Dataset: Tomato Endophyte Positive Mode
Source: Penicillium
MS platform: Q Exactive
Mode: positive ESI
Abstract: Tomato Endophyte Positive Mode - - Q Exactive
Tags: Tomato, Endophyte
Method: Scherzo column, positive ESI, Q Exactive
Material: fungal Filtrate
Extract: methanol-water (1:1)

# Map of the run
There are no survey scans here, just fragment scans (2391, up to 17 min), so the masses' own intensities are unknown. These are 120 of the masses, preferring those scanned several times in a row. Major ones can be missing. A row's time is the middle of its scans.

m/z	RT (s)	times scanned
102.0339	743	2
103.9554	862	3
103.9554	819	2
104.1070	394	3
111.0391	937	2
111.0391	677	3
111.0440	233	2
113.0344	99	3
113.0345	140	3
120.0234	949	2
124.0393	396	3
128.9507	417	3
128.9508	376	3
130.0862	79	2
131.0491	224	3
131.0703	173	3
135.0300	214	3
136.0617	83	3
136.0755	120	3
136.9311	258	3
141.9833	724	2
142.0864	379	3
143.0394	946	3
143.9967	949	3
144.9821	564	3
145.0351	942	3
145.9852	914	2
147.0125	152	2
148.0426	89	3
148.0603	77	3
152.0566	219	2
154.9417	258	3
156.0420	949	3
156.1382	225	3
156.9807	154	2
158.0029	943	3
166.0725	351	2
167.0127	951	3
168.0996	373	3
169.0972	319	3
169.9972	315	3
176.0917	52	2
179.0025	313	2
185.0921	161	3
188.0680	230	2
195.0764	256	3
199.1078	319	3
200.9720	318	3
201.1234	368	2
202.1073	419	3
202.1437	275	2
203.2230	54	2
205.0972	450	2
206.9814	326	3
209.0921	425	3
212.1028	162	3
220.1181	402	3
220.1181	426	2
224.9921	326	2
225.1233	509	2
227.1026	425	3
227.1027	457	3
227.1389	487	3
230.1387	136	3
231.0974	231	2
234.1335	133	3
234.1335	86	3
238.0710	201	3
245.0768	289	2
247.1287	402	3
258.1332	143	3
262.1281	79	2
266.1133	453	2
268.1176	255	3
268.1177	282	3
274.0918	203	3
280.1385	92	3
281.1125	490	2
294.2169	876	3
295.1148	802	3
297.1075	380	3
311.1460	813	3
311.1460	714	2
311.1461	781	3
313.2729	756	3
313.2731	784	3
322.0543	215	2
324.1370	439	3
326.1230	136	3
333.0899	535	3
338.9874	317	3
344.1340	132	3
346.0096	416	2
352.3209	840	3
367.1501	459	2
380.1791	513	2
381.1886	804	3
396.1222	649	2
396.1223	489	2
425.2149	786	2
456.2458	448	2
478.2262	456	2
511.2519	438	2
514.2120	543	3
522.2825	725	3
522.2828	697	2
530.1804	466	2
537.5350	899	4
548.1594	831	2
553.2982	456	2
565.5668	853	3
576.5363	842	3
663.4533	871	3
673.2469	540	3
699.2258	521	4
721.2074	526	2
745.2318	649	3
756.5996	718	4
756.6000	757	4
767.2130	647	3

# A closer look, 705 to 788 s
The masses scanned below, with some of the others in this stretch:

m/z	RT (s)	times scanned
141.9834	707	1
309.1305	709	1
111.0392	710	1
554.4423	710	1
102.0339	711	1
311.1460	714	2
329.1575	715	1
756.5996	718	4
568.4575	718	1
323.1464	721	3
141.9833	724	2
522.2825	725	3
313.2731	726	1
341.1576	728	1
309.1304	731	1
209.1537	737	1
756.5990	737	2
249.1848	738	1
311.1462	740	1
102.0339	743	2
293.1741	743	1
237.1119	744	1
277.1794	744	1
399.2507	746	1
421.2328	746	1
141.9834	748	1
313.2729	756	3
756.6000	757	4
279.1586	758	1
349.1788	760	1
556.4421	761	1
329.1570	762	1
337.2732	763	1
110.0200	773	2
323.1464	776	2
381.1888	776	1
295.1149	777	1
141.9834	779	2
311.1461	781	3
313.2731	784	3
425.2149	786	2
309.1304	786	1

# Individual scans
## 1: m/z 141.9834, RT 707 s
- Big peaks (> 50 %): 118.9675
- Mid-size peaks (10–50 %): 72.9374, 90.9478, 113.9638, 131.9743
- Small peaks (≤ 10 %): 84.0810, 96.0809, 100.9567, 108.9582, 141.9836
Likely inorganic or metal-containing ion.

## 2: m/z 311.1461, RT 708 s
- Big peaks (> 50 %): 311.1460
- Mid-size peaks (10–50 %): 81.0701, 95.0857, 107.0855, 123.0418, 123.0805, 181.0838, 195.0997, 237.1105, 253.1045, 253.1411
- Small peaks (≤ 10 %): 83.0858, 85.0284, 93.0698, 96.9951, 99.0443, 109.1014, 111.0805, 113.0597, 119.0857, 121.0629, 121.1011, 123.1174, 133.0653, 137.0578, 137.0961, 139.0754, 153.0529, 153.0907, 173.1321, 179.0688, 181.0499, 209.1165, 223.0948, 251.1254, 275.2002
Likely formula C14H24O6 ([M+Na]+, ion C14H24NaO6+). A better scan would help confirm this.
Annotated peaks: m/z 81.0701 C6H9+ | m/z 83.0858 C6H11+ | m/z 85.0284 C4H5O2+ | m/z 93.0698 C7H9+ | m/z 95.0857 C7H11+ | m/z 99.0443 C5H7O2+ | m/z 107.0855 C8H11+ | m/z 109.1014 C8H13+ | m/z 111.0805 C7H11O+ | m/z 113.0597 C6H9O2+ | m/z 119.0857 C9H11+ | m/z 121.0629 C6H10NaO+ | m/z 121.1011 C9H13+ | m/z 123.0418 C5H8NaO2+ | m/z 123.0805 C8H11O+ | m/z 123.1174 C9H15+ | m/z 133.0653 C9H9O+ | m/z 137.0578 C6H10NaO2+ | m/z 137.0961 C9H13O+ | m/z 139.0754 C8H11O2+ | m/z 153.0529 C6H10NaO3+ | m/z 153.0907 C9H13O2+ | m/z 173.1321 C13H17+ | m/z 179.0688 C8H12NaO3+ | m/z 181.0838 C8H14NaO3+ | m/z 195.0997 C9H16NaO3+ | m/z 209.1165 C12H17O3+ | m/z 223.0948 C10H16NaO4+ (C4H8O2 lost) | m/z 237.1105 C11H18NaO4+ (C3H6O2 lost) | m/z 251.1254 C12H20NaO4+ (C2H4O2 lost) | m/z 253.1045 C11H18NaO5+ (C3H6O lost) | m/z 253.1411 C12H22NaO4+ (C2H2O2 lost) | m/z 311.1460 precursor

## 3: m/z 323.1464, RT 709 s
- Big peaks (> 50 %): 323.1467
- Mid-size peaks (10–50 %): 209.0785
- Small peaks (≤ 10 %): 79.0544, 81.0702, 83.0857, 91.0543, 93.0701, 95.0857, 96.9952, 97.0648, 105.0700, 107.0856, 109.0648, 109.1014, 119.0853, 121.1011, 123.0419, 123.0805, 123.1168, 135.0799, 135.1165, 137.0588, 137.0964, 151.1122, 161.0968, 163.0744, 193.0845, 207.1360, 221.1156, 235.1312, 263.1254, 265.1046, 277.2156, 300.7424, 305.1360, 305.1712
Losses from the precursor: H2O to 305.1360, C2H4O2 to 263.1254. Small ions: 151.1122 C10H15O+, 137.0964 C9H13O+, 135.1165 C10H15+, 123.1168 C9H15+, 123.0805 C8H11O+, 121.1011 C9H13+, 119.0853 C9H11+, 109.1014 C8H13+, 109.0648 C7H9O+, 107.0856 C8H11+, 105.0700 C8H9+, 97.0648 C6H9O+, 95.0857 C7H11+, 93.0701 C7H9+, 91.0543 C7H7+, 83.0857 C6H11+, 81.0702 C6H9+, 79.0544 C6H7+. Commonly read as 91.0543 (benzyl or tropylium), though other structures fit.

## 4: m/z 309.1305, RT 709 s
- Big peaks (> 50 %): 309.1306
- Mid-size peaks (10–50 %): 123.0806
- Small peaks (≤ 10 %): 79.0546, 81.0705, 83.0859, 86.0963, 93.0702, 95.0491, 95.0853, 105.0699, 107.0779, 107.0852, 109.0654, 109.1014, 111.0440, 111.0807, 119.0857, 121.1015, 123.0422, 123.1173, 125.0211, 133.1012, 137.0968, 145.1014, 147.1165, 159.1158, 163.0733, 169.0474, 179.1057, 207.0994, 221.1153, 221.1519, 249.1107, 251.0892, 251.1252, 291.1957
Tentative composition C14H22NaO6+. This spectrum alone may not be enough to confirm it.
Annotated peaks: m/z 79.0546 C6H7+ | m/z 81.0705 C6H9+ | m/z 83.0859 C6H11+ | m/z 93.0702 C7H9+ | m/z 95.0491 C6H7O+ | m/z 95.0853 C7H11+ | m/z 105.0699 C8H9+ | m/z 107.0852 C8H11+ | m/z 109.0654 C7H9O+ | m/z 109.1014 C8H13+ | m/z 111.0440 C6H7O2+ | m/z 111.0807 C7H11O+ | m/z 119.0857 C9H11+ | m/z 121.1015 C9H13+ | m/z 123.0422 C5H8NaO2+ | m/z 123.0806 C8H11O+ | m/z 123.1173 C9H15+ | m/z 125.0211 C4H6NaO3+ | m/z 133.1012 C10H13+ | m/z 137.0968 C9H13O+ | m/z 145.1014 C11H13+ | m/z 147.1165 C11H15+ | m/z 163.0733 C8H12NaO2+ | m/z 169.0474 C6H10NaO4+ | m/z 207.0994 C10H16NaO3+ | m/z 221.1153 C11H18NaO3+ (C3H4O3 lost) | m/z 221.1519 C12H22NaO2+ (C2O4 lost) | m/z 249.1107 C12H18NaO4+ (C2H4O2 lost) | m/z 251.0892 C11H16NaO5+ (C3H6O lost) | m/z 251.1252 C12H20NaO4+ (C2H2O2 lost) | m/z 309.1306 precursor

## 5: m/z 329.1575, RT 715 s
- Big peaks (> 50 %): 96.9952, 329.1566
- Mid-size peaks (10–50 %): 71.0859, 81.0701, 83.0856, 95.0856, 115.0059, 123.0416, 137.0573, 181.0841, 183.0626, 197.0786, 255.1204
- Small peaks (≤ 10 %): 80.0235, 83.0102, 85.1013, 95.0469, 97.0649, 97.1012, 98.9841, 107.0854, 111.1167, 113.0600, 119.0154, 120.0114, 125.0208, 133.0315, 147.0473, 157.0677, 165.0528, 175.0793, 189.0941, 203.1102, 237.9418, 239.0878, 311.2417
Tentative composition C14H26NaO7+. Another ion of the same compound would help confirm this.
Annotated peaks: m/z 71.0859 C5H11+ | m/z 81.0701 C6H9+ | m/z 83.0856 C6H11+ | m/z 95.0469 C4H8NaO+ | m/z 95.0856 C7H11+ | m/z 97.0649 C6H9O+ | m/z 97.1012 C7H13+ | m/z 123.0416 C5H8NaO2+ | m/z 125.0208 C4H6NaO3+ | m/z 137.0573 C6H10NaO2+ | m/z 165.0528 C7H10NaO3+ | m/z 181.0841 C8H14NaO3+ | m/z 183.0626 C7H12NaO4+ | m/z 197.0786 C8H14NaO4+ | m/z 255.1204 C11H20NaO5+ (C3H6O2 lost) | m/z 329.1566 precursor

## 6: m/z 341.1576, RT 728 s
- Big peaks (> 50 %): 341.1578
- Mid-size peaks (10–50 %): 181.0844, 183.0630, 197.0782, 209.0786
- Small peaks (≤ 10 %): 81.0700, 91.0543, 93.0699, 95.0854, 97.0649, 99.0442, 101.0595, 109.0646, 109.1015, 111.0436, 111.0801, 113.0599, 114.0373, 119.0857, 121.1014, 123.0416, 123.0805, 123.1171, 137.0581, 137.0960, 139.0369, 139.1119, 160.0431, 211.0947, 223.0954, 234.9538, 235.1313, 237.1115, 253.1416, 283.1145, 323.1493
Tentative composition C15H26NaO7+.
Annotated peaks: m/z 81.0700 C6H9+ | m/z 91.0543 C7H7+ | m/z 93.0699 C7H9+ | m/z 95.0854 C7H11+ | m/z 97.0649 C6H9O+ | m/z 99.0442 C5H7O2+ | m/z 101.0595 C5H9O2+ | m/z 109.0646 C7H9O+ | m/z 109.1015 C8H13+ | m/z 111.0436 C6H7O2+ | m/z 111.0801 C7H11O+ | m/z 113.0599 C6H9O2+ | m/z 119.0857 C9H11+ | m/z 121.1014 C9H13+ | m/z 123.0416 C5H8NaO2+ | m/z 123.0805 C8H11O+ | m/z 123.1171 C9H15+ | m/z 137.0581 C6H10NaO2+ | m/z 137.0960 C9H13O+ | m/z 139.0369 C5H8NaO3+ | m/z 139.1119 C9H15O+ | m/z 181.0844 C8H14NaO3+ | m/z 183.0630 C7H12NaO4+ | m/z 197.0782 C8H14NaO4+ | m/z 209.0786 C9H14NaO4+ | m/z 211.0947 C9H16NaO4+ | m/z 235.1313 C12H20NaO3+ | m/z 237.1115 C13H17O4+ | m/z 253.1416 C12H22NaO4+ (C3H4O3 lost) | m/z 283.1145 C12H20NaO6+ (C3H6O lost) | m/z 341.1578 precursor

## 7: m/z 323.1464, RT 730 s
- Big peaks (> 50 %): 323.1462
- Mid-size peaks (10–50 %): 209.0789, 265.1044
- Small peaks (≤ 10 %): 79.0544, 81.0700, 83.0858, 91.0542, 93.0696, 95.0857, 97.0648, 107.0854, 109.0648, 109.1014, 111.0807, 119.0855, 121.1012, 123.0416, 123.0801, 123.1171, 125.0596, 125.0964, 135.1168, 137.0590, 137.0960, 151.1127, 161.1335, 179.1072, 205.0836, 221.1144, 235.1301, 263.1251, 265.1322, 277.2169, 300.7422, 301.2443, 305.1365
Likely formula C15H24O6 ([M+Na]+, ion C15H24NaO6+).
Annotated peaks: m/z 79.0544 C6H7+ | m/z 81.0700 C6H9+ | m/z 83.0858 C6H11+ | m/z 91.0542 C7H7+ | m/z 93.0696 C7H9+ | m/z 95.0857 C7H11+ | m/z 97.0648 C6H9O+ | m/z 107.0854 C8H11+ | m/z 109.0648 C7H9O+ | m/z 109.1014 C8H13+ | m/z 111.0807 C7H11O+ | m/z 119.0855 C9H11+ | m/z 121.1012 C9H13+ | m/z 123.0416 C5H8NaO2+ | m/z 123.0801 C8H11O+ | m/z 123.1171 C9H15+ | m/z 125.0596 C7H9O2+ | m/z 125.0964 C8H13O+ | m/z 135.1168 C10H15+ | m/z 137.0590 C8H9O2+ | m/z 137.0960 C9H13O+ | m/z 151.1127 C10H15O+ | m/z 161.1335 C12H17+ | m/z 179.1072 C11H15O2+ | m/z 205.0836 C10H14NaO3+ | m/z 209.0789 C9H14NaO4+ | m/z 221.1144 C11H18NaO3+ | m/z 235.1301 C12H20NaO3+ (C3H4O3 lost) | m/z 263.1251 C13H20NaO4+ (C2H4O2 lost) | m/z 265.1044 C12H18NaO5+ (C3H6O lost) | m/z 305.1365 C15H22NaO5+ (H2O lost) | m/z 323.1462 precursor

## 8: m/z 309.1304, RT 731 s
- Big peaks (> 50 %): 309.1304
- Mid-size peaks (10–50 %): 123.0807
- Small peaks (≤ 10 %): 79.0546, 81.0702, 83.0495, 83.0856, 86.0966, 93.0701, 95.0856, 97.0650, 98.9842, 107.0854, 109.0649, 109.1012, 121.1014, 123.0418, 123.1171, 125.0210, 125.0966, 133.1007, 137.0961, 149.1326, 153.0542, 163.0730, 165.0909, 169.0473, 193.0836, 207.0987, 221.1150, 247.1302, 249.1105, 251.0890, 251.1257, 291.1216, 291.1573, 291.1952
Losses from the precursor: C2H4O2 to 249.1105, C6H10O4 to 163.0730. Small ions: 153.0542 C8H9O3+, 149.1326 C11H17+, 137.0961 C9H13O+, 133.1007 C10H13+, 125.0966 C8H13O+, 123.1171 C9H15+, 123.0807 C8H11O+, 121.1014 C9H13+, 109.1012 C8H13+, 109.0649 C7H9O+, 107.0854 C8H11+, 97.0650 C6H9O+, 95.0856 C7H11+, 93.0701 C7H9+, 86.0966 C5H12N+, 83.0856 C6H11+, 83.0495 C5H7O+, 81.0702 C6H9+, 79.0546 C6H7+.

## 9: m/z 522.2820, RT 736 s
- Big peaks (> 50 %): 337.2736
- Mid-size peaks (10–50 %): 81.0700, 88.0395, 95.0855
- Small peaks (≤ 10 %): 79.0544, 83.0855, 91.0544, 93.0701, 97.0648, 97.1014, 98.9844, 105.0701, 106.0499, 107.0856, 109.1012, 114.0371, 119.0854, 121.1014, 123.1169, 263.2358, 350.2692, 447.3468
Likely the lipid LPS 18:2 (C24H44NO9P, [M+H]+).
Annotated peaks: m/z 79.0544 C6H7+ | m/z 81.0700 C6H9+ | m/z 83.0855 C6H11+ | m/z 88.0395 C3H6NO2+ | m/z 93.0701 C7H9+ | m/z 95.0855 C7H11+ | m/z 98.9844 H4O4P+ | m/z 106.0499 C3H8NO3+ | m/z 109.1012 C8H13+ | m/z 121.1014 C9H13+ | m/z 123.1169 C9H15+ | m/z 337.2736 C21H37O3+

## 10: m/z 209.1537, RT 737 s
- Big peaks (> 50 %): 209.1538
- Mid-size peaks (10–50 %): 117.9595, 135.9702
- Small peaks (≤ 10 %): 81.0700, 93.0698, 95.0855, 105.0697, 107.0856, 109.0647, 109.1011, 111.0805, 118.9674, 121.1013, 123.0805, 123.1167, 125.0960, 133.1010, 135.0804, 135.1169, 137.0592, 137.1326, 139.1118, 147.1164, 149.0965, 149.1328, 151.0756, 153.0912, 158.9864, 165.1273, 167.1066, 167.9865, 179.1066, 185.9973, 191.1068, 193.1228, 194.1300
Likely formula C13H20O2 ([M+H]+, ion C13H21O2+).

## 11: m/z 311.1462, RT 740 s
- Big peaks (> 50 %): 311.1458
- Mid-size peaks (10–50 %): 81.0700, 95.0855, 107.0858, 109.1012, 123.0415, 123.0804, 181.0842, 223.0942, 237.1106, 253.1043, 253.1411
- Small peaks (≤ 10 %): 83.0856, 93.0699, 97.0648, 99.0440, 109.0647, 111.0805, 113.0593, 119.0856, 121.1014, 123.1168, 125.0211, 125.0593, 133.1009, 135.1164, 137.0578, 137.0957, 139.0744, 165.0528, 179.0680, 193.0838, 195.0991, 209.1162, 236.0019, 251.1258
Likely formula C14H24O6 ([M+Na]+, ion C14H24NaO6+). A better scan would help confirm this.
Annotated peaks: m/z 81.0700 C6H9+ | m/z 83.0856 C6H11+ | m/z 93.0699 C7H9+ | m/z 95.0855 C7H11+ | m/z 97.0648 C6H9O+ | m/z 99.0440 C5H7O2+ | m/z 107.0858 C8H11+ | m/z 109.0647 C7H9O+ | m/z 109.1012 C8H13+ | m/z 111.0805 C7H11O+ | m/z 113.0593 C6H9O2+ | m/z 119.0856 C9H11+ | m/z 121.1014 C9H13+ | m/z 123.0415 C5H8NaO2+ | m/z 123.0804 C8H11O+ | m/z 123.1168 C9H15+ | m/z 125.0211 C4H6NaO3+ | m/z 125.0593 C7H9O2+ | m/z 133.1009 C10H13+ | m/z 135.1164 C10H15+ | m/z 137.0578 C6H10NaO2+ | m/z 137.0957 C9H13O+ | m/z 139.0744 C8H11O2+ | m/z 165.0528 C7H10NaO3+ | m/z 179.0680 C8H12NaO3+ | m/z 181.0842 C8H14NaO3+ | m/z 193.0838 C9H14NaO3+ | m/z 195.0991 C9H16NaO3+ | m/z 223.0942 C10H16NaO4+ (C4H8O2 lost) | m/z 237.1106 C11H18NaO4+ (C3H6O2 lost) | m/z 251.1258 C12H20NaO4+ (C2H4O2 lost) | m/z 253.1043 C11H18NaO5+ (C3H6O lost) | m/z 253.1411 C12H22NaO4+ (C2H2O2 lost) | m/z 311.1458 precursor

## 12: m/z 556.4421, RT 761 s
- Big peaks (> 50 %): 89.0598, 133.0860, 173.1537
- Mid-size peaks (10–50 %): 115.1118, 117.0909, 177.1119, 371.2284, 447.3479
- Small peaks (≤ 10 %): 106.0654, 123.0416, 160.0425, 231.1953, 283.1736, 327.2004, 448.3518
Likely formula C28H58O9 ([M+NH4]+, ion C28H62NO9+). Likely class: Organooxygen compounds.
Annotated peaks: m/z 89.0598 C4H9O2+ | m/z 115.1118 C7H15O+ | m/z 117.0909 C6H13O2+ | m/z 133.0860 C6H13O3+ | m/z 173.1537 C10H21O2+ | m/z 177.1119 C8H17O4+ | m/z 231.1953 C13H27O3+ | m/z 371.2284 C16H35O9+
Ranked candidates for C28H58O9 [M+NH4]+: Octaethylene glycol monododecyl ether, CCCCCCCCCCCCOCCOCCOCCOCCOCCOCCOCCOCCO 0.46 | something else 0.54

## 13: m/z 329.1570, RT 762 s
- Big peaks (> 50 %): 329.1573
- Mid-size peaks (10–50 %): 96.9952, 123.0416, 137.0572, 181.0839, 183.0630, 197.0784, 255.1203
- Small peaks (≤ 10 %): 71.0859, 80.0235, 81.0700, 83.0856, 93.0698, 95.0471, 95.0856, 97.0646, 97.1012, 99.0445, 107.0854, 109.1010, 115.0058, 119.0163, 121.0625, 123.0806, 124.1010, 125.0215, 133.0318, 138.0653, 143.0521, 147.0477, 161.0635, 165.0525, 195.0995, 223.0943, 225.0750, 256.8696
Tentative composition C14H26NaO7+. Another ion of the same compound would help confirm this.
Annotated peaks: m/z 71.0859 C5H11+ | m/z 81.0700 C6H9+ | m/z 83.0856 C6H11+ | m/z 93.0698 C7H9+ | m/z 95.0471 C4H8NaO+ | m/z 95.0856 C7H11+ | m/z 97.0646 C6H9O+ | m/z 97.1012 C7H13+ | m/z 99.0445 C5H7O2+ | m/z 107.0854 C8H11+ | m/z 109.1010 C8H13+ | m/z 121.0625 C6H10NaO+ | m/z 123.0416 C5H8NaO2+ | m/z 123.0806 C8H11O+ | m/z 125.0215 C4H6NaO3+ | m/z 137.0572 C6H10NaO2+ | m/z 165.0525 C7H10NaO3+ | m/z 181.0839 C8H14NaO3+ | m/z 183.0630 C7H12NaO4+ | m/z 195.0995 C9H16NaO3+ | m/z 197.0784 C8H14NaO4+ | m/z 223.0943 C10H16NaO4+ | m/z 255.1203 C11H20NaO5+ (C3H6O2 lost) | m/z 329.1573 precursor

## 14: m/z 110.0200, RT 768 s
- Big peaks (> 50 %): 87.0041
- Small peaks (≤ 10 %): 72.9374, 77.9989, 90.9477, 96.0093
Likely inorganic or metal-containing ion. A better scan would help confirm this.

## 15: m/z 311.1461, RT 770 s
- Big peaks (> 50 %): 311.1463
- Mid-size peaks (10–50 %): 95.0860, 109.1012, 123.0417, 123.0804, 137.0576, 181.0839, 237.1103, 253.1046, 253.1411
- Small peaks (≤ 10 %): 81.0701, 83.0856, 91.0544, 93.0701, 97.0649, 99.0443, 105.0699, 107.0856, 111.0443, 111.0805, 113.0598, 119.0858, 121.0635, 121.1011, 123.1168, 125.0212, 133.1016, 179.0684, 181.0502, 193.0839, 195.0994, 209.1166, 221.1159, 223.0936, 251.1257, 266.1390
Likely formula C14H24O6 ([M+Na]+, ion C14H24NaO6+).
Annotated peaks: m/z 81.0701 C6H9+ | m/z 83.0856 C6H11+ | m/z 91.0544 C7H7+ | m/z 93.0701 C7H9+ | m/z 95.0860 C7H11+ | m/z 97.0649 C6H9O+ | m/z 99.0443 C5H7O2+ | m/z 105.0699 C8H9+ | m/z 107.0856 C8H11+ | m/z 109.1012 C8H13+ | m/z 111.0443 C6H7O2+ | m/z 111.0805 C7H11O+ | m/z 113.0598 C6H9O2+ | m/z 119.0858 C9H11+ | m/z 121.1011 C9H13+ | m/z 123.0417 C5H8NaO2+ | m/z 123.0804 C8H11O+ | m/z 123.1168 C9H15+ | m/z 125.0212 C4H6NaO3+ | m/z 133.1016 C10H13+ | m/z 137.0576 C6H10NaO2+ | m/z 179.0684 C8H12NaO3+ | m/z 181.0839 C8H14NaO3+ | m/z 193.0839 C9H14NaO3+ | m/z 195.0994 C9H16NaO3+ | m/z 209.1166 C12H17O3+ | m/z 223.0936 C10H16NaO4+ (C4H8O2 lost) | m/z 237.1103 C11H18NaO4+ (C3H6O2 lost) | m/z 251.1257 C12H20NaO4+ (C2H4O2 lost) | m/z 253.1046 C11H18NaO5+ (C3H6O lost) | m/z 253.1411 C12H22NaO4+ (C2H2O2 lost) | m/z 311.1463 precursor

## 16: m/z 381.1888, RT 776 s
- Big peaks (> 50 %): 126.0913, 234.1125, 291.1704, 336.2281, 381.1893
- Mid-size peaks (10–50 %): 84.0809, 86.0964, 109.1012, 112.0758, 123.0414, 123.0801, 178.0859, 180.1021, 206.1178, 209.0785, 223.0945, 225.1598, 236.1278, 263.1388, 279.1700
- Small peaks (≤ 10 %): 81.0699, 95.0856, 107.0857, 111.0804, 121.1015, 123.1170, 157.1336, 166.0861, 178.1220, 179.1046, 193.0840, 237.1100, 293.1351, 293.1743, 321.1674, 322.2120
Small ions: 157.1336 C8H17N2O+, 126.0913 C7H12NO+, 123.1170 C9H15+, 123.0801 C8H11O+, 121.1015 C9H13+, 112.0758 C6H10NO+, 111.0804 C7H11O+, 109.1012 C8H13+, 107.0857 C8H11+, 95.0856 C7H11+, 86.0964 C5H12N+, 84.0809 C5H10N+, 81.0699 C6H9+. Commonly read as 86.0964 (leucine or isoleucine immonium), 84.0809 (lysine or pipecolate immonium), though other structures fit.

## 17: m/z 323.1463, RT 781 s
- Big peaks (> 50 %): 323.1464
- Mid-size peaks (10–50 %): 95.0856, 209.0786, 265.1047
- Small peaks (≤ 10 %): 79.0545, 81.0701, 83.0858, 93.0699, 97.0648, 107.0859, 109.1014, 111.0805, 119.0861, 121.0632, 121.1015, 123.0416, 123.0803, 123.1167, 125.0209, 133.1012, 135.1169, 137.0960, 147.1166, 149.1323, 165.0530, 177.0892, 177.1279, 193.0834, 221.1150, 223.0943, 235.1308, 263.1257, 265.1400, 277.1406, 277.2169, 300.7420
Likely formula C15H24O6 ([M+Na]+, ion C15H24NaO6+).
Annotated peaks: m/z 79.0545 C6H7+ | m/z 81.0701 C6H9+ | m/z 83.0858 C6H11+ | m/z 93.0699 C7H9+ | m/z 95.0856 C7H11+ | m/z 97.0648 C6H9O+ | m/z 107.0859 C8H11+ | m/z 109.1014 C8H13+ | m/z 111.0805 C7H11O+ | m/z 119.0861 C9H11+ | m/z 121.0632 C6H10NaO+ | m/z 121.1015 C9H13+ | m/z 123.0416 C5H8NaO2+ | m/z 123.0803 C8H11O+ | m/z 123.1167 C9H15+ | m/z 125.0209 C4H6NaO3+ | m/z 133.1012 C10H13+ | m/z 135.1169 C10H15+ | m/z 137.0960 C9H13O+ | m/z 147.1166 C11H15+ | m/z 149.1323 C11H17+ | m/z 165.0530 C7H10NaO3+ | m/z 177.0892 C9H14NaO2+ | m/z 177.1279 C12H17O+ | m/z 193.0834 C9H14NaO3+ | m/z 209.0786 C9H14NaO4+ | m/z 221.1150 C11H18NaO3+ | m/z 223.0943 C10H16NaO4+ | m/z 235.1308 C12H20NaO3+ (C3H4O3 lost) | m/z 263.1257 C13H20NaO4+ (C2H4O2 lost) | m/z 265.1047 C12H18NaO5+ (C3H6O lost) | m/z 277.1406 C14H22NaO4+ (CH2O2 lost) | m/z 323.1464 precursor

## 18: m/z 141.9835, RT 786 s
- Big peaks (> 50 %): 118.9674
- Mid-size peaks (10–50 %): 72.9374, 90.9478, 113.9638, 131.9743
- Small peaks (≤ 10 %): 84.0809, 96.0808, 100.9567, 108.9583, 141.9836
Likely inorganic or metal-containing ion.

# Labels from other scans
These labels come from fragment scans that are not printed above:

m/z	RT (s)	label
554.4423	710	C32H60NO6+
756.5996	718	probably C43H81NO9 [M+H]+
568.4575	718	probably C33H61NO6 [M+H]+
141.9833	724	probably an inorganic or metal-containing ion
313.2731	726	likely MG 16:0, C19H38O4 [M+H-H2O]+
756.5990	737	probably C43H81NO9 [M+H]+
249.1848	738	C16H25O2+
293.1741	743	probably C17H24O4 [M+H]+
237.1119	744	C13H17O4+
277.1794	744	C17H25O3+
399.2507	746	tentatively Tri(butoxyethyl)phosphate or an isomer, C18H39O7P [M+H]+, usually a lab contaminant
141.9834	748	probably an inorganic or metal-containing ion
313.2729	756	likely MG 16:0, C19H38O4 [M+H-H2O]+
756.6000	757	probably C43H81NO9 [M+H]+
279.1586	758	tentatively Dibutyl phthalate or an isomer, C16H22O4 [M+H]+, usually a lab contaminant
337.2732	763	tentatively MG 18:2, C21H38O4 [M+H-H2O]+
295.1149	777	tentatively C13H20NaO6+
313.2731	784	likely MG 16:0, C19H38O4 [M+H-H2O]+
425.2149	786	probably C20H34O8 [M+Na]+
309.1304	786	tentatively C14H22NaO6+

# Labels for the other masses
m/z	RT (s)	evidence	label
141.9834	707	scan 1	probably an inorganic or metal-containing ion
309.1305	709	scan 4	tentatively C14H22NaO6+
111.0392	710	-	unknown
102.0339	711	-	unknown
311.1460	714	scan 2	probably C14H24O6 [M+Na]+
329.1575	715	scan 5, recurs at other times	tentatively C14H26NaO7+ (perhaps background, or a peak's tail)
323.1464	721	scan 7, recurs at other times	probably C15H24O6 [M+Na]+ (perhaps background, or a peak's tail)
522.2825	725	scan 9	likely LPS 18:2, C24H44NO9P [M+H]+
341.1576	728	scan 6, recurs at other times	tentatively C15H26NaO7+ (perhaps background, or a peak's tail)
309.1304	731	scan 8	unknown
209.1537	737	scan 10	probably C13H20O2 [M+H]+
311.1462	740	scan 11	probably C14H24O6 [M+Na]+
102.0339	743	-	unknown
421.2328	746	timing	probably [M+Na]+ of the molecule that gives 399.2507 (tentatively Tri(butoxyethyl)phosphate or an isomer), usually a lab contaminant
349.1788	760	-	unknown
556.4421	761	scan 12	probably C28H58O9 [M+NH4]+
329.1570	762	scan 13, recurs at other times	tentatively C14H26NaO7+ (perhaps background, or a peak's tail)
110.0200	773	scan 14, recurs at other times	probably an inorganic or metal-containing ion (perhaps background, or a peak's tail)
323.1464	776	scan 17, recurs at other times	probably C15H24O6 [M+Na]+ (perhaps background, or a peak's tail)
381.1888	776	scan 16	unknown
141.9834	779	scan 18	probably an inorganic or metal-containing ion
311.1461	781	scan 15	probably C14H24O6 [M+Na]+

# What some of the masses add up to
- At 746 s, 2 masses probably come from one molecule, tentatively Tri(butoxyethyl)phosphate or an isomer (C18H39O7P), usually a lab contaminant: 399.2507 [M+H]+ and 421.2328 [M+Na]+.